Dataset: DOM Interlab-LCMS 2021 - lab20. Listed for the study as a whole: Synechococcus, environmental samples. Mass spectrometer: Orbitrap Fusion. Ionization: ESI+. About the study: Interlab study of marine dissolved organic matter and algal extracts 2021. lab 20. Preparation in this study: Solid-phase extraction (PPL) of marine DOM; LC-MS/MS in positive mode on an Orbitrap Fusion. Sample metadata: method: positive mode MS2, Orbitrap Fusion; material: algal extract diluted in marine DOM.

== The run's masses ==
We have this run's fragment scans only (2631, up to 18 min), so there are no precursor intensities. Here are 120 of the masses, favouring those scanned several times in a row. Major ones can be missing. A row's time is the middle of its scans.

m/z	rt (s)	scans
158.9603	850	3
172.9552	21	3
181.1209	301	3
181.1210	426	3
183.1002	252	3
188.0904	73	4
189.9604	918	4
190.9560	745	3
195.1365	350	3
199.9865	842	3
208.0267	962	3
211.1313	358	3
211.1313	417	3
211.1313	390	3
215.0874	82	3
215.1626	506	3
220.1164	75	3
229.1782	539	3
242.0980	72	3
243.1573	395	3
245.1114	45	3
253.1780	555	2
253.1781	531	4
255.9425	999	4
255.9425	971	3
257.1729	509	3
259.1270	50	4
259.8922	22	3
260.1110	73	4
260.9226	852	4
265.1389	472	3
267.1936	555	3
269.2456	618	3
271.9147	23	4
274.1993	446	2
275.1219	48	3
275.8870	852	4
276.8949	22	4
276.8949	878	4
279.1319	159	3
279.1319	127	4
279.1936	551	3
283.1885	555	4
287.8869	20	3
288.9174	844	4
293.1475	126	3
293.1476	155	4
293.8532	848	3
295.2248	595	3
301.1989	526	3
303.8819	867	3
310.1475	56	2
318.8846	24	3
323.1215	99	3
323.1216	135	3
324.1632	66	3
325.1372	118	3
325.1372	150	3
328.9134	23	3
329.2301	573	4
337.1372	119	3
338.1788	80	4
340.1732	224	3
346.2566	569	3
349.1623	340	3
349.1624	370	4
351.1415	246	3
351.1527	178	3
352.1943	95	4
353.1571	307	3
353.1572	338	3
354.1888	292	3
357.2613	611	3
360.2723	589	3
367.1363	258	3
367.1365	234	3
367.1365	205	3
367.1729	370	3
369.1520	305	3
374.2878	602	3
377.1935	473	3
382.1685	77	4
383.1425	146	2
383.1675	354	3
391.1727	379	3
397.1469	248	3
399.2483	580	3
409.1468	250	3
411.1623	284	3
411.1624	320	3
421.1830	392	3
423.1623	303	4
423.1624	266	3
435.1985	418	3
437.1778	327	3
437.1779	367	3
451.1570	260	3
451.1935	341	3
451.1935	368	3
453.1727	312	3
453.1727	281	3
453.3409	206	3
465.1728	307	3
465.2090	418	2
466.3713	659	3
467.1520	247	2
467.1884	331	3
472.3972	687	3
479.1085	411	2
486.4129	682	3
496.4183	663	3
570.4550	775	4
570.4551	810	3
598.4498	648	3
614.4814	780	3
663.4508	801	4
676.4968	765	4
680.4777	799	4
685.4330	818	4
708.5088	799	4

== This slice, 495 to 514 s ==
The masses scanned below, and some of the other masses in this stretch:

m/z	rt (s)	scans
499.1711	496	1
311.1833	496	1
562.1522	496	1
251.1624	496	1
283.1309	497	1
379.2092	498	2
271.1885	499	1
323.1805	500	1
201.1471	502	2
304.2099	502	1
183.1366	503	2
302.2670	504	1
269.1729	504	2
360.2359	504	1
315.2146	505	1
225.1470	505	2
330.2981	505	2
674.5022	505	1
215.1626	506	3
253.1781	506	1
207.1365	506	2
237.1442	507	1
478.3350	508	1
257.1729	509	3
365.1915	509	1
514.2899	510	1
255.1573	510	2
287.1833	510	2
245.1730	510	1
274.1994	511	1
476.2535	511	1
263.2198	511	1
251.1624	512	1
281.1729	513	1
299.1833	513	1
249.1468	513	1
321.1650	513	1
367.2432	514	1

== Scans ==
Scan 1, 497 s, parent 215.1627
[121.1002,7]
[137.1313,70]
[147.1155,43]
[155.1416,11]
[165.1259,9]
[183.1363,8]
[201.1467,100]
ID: Ion C12H23O3+, likely [M+H]+ of C12H22O3; structure open. Confidence 0.98.

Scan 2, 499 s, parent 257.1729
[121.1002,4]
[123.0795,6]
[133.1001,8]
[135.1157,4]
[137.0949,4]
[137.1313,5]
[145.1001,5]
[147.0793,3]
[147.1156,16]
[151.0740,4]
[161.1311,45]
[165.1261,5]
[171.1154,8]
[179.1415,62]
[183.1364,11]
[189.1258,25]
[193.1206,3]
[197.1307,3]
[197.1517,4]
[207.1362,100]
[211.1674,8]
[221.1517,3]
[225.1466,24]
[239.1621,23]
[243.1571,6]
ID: Ion formula C14H25O4+; adduct and structure open. Confidence 1.00.

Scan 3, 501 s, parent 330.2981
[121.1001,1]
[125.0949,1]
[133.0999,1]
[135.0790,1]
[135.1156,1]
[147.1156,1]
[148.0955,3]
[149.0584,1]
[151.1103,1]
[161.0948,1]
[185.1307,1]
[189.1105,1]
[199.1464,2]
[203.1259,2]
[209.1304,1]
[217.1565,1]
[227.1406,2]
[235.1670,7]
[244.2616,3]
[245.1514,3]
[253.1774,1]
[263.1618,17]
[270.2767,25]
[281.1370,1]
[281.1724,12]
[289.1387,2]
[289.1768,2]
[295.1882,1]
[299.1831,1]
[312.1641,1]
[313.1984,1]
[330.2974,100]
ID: Mass differences fit C2H4O2 to 270.2767. Ion C19H40NO3+, likely [M+H]+ of C19H39NO3; structure open.

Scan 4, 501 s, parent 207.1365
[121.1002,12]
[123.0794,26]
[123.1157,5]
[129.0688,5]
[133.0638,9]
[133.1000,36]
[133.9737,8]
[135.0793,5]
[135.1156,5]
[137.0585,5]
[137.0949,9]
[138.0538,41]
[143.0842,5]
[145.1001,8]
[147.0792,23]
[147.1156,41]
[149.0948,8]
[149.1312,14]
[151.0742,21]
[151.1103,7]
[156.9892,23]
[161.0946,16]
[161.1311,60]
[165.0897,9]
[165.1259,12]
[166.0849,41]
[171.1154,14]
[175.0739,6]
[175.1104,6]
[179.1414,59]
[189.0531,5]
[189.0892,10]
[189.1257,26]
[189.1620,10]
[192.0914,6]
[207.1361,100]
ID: Ion formula C13H19O2+; adduct and structure open. Confidence 1.00.

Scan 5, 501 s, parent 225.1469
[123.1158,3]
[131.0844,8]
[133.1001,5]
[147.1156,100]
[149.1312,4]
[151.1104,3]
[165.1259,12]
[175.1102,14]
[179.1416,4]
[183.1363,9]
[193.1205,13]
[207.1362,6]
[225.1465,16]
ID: Ion formula C13H21O3+; adduct and structure open. Confidence 1.00.

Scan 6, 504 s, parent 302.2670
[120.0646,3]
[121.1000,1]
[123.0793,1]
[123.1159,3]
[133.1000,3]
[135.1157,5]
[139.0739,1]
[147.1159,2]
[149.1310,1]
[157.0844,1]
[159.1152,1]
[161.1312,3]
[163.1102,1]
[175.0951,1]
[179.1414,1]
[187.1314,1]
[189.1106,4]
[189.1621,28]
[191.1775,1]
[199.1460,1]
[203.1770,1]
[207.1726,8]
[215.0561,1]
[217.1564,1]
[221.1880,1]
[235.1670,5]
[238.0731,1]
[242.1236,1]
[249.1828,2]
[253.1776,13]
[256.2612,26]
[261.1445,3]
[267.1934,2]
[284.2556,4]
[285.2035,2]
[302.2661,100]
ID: Mass differences fit H2O to 284.2556, CH2O2 to 256.2612. [M+H]+ of C17H35NO3; probably CCCCCCCCCCCCCNC(C(=O)O)C(C)O or a near isomer. Confidence 0.81. Class: Carboxylic acids and derivatives.
Possible structures for C17H35NO3 [M+H]+ (probability): CCCCCCCCCCCCCNC(C(=O)O)C(C)O (36%); something else (64%)

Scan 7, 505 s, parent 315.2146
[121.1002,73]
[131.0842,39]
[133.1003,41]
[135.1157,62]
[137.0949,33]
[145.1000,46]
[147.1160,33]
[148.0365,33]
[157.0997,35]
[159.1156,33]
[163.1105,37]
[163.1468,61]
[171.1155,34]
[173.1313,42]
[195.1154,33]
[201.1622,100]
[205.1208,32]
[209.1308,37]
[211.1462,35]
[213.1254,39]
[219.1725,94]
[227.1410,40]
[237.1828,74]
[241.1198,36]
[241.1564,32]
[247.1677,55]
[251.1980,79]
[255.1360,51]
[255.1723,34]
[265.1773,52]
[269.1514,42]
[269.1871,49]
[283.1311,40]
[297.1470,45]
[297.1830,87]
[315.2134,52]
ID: Mass differences fit CH2O2 + H2O to 251.1980. Ion C17H31O5+, likely [M+H]+ of C17H30O5; structure open. Confidence 0.72.

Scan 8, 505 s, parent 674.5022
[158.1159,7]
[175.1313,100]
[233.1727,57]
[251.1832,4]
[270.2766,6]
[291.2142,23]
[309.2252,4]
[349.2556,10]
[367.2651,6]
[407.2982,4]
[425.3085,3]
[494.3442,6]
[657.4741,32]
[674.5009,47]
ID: Mass differences fit NH3 to 657.4741. [M+NH4]+ of C33H68O12; a weak lead is PPG (11), CC(O)COC(C)COC(C)COC(C)COC(C)COC(C)COC(C)COC(C)COC(C)COC(C)COC(C)CO or something close to it. Confidence 0.60.
Possible structures for C33H68O12 [M+NH4]+ (probability): PPG (11), CC(O)COC(C)COC(C)COC(C)COC(C)COC(C)COC(C)COC(C)COC(C)COC(C)COC(C)CO (28%); something else (72%)

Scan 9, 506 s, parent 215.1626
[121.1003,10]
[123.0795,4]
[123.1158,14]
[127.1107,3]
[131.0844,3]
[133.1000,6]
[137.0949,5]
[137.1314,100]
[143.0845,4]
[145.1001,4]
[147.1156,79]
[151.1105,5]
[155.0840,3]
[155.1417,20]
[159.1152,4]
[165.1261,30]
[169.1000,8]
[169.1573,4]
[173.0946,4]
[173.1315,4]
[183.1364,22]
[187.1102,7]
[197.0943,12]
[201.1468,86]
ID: Ion formula C12H23O3+; adduct and structure open. Confidence 1.00.

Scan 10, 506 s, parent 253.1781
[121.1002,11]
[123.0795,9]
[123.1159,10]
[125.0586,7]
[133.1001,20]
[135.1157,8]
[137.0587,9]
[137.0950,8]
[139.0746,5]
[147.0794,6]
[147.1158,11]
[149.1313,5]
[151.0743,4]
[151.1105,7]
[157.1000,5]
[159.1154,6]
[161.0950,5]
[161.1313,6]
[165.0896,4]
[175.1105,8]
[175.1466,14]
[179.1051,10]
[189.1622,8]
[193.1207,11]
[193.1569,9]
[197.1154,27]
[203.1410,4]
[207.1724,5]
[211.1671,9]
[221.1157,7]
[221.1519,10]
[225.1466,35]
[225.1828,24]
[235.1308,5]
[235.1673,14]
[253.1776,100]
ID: Ion formula C15H25O3+; adduct and structure open. Confidence 1.00.

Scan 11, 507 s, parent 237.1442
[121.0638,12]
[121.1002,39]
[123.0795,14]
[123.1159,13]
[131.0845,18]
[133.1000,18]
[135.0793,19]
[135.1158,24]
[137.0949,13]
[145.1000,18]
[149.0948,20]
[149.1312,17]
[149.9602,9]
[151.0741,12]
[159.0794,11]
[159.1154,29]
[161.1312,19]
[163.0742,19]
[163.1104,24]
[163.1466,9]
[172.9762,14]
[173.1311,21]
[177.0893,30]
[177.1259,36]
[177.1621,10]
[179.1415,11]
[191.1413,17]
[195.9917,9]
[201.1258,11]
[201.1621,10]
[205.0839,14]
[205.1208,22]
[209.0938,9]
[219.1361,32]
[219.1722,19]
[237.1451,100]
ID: Appears at about the same time as scan 1, and together they fit one molecule, C12H22O3, as [M+H]+ there and [M+Na]+ here. That would make the ion C12H22NaO3+.

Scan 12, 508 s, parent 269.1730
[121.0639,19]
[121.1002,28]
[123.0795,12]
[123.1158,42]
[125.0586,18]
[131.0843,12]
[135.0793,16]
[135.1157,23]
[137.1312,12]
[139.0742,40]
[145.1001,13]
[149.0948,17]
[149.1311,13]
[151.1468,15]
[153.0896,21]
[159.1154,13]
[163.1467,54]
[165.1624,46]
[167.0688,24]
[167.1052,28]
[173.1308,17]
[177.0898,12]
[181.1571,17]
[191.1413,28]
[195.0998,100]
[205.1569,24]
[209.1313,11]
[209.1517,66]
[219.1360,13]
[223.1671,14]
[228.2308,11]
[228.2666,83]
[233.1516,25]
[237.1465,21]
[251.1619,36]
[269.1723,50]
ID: Ion C15H25O4+, likely [M+H]+ of C15H24O4; structure open. Confidence 0.90.

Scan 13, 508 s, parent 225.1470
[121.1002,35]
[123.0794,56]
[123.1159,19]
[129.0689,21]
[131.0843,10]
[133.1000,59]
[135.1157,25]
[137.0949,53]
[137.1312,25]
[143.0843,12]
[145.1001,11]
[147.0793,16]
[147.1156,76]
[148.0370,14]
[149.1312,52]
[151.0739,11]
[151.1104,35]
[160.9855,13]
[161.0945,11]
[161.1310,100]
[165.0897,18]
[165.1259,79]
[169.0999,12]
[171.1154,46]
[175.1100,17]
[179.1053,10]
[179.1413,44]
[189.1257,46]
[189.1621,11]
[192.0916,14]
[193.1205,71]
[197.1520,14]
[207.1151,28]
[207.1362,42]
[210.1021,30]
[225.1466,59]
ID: Ion formula C13H21O3+; adduct and structure open. Confidence 1.00.

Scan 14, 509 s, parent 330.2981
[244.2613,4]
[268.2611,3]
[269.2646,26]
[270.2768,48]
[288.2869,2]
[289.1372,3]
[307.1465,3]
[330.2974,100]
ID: Ion formula C19H40NO3+; adduct and structure open. Confidence 0.97.

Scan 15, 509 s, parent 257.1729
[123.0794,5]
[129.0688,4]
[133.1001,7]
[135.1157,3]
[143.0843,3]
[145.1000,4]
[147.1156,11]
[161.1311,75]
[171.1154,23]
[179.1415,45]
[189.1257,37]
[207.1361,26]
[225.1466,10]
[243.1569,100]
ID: Ion formula C14H25O4+; adduct and structure open. Confidence 1.00.

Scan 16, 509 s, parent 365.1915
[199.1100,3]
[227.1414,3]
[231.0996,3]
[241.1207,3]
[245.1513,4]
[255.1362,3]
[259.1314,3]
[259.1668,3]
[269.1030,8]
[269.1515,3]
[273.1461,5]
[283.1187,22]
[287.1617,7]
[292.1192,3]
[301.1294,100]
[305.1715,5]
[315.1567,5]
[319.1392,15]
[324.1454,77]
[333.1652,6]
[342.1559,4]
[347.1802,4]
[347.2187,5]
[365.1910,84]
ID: Ion formula probably C18H30NaO6+. The call may need more than this one scan. Some main peaks are unassigned, so the spectrum may be mixed.

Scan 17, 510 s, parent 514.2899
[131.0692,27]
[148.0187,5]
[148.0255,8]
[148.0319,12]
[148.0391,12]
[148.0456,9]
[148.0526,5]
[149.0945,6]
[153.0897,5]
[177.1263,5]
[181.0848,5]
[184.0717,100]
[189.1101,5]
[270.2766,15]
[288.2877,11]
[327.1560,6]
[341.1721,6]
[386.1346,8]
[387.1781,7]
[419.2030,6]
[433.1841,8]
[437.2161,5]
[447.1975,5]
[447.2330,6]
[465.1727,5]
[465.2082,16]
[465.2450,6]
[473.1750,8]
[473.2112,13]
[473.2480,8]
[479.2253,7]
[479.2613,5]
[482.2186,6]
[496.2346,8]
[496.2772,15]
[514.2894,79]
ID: By mass alone: 149.0945 C10H13O+, 131.0692 C6H11O3+. No formula scored well. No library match.

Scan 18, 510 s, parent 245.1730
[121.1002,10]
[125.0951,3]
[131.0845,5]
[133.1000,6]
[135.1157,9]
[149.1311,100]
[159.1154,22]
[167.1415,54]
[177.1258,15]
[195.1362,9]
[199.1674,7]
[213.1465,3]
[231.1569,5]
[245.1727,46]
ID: [M+H]+ of C13H24O4; a weak lead is 12-methoxy-12-oxododecanoic acid, COC(=O)CCCCCCCCCCC(=O)O or something close to it. Confidence 0.51.
Possible structures for C13H24O4 [M+H]+ (probability): 12-methoxy-12-oxododecanoic acid, COC(=O)CCCCCCCCCCC(=O)O (29%); Brassylic acid, O=C(O)CCCCCCCCCCCC(=O)O (7%); something else (64%)

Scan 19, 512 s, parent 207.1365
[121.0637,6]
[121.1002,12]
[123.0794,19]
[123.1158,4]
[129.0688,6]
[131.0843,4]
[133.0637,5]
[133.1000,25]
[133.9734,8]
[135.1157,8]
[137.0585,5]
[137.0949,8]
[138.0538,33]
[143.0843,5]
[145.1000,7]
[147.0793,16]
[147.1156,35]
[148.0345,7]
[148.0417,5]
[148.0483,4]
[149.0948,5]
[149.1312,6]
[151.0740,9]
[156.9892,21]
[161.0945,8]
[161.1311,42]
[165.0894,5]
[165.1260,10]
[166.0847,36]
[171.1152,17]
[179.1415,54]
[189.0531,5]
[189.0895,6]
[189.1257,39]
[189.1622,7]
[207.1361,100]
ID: Ion formula C13H19O2+; adduct and structure open. Confidence 1.00.

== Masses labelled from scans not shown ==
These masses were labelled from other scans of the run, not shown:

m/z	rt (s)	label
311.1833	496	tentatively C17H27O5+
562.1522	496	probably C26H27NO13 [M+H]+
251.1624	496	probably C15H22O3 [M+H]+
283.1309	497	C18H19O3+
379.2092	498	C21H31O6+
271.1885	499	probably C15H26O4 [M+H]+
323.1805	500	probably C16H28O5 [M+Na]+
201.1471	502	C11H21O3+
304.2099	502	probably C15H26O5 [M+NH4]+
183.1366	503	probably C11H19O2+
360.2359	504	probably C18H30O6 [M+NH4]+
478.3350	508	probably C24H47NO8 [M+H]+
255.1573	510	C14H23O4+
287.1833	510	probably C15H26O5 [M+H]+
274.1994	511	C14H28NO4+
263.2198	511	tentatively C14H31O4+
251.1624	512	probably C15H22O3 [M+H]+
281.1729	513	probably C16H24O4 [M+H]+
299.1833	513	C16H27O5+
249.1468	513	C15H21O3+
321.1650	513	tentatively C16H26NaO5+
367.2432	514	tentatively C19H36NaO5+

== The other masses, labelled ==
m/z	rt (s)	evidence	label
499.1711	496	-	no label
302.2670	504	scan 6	likely CCCCCCCCCCCCCNC(C(=O)O)C(C)O or an isomer, C17H35NO3 [M+H]+
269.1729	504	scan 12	probably C15H24O4 [M+H]+
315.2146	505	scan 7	probably C17H30O5 [M+H]+
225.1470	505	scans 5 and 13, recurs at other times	C13H21O3+ (perhaps background, or a peak's tail)
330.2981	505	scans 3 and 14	probably C19H39NO3 [M+H]+
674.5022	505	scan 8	tentatively PPG (11) or an isomer, C33H68O12 [M+NH4]+, usually a lab contaminant
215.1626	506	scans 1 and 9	probably C12H22O3 [M+H]+
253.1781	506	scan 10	C15H25O3+
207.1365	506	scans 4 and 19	C13H19O2+
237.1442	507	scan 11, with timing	probably [M+Na]+ of the molecule that gives 215.1626 (C12H22O3)
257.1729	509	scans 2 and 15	C14H25O4+
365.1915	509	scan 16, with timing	probably [M+Na]+ of the molecule that gives 360.2359 (C18H30O6)
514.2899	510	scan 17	no label
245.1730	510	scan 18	tentatively 12-methoxy-12-oxododecanoic acid or an isomer, C13H24O4 [M+H]+
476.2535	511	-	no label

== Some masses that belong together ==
- At 504 s, 2 masses probably come from one molecule, C18H30O6: 360.2359 [M+NH4]+ and 365.1915 [M+Na]+.
- At 506 s, 2 masses probably come from one molecule, C12H22O3: 215.1626 [M+H]+ and 237.1442 [M+Na]+.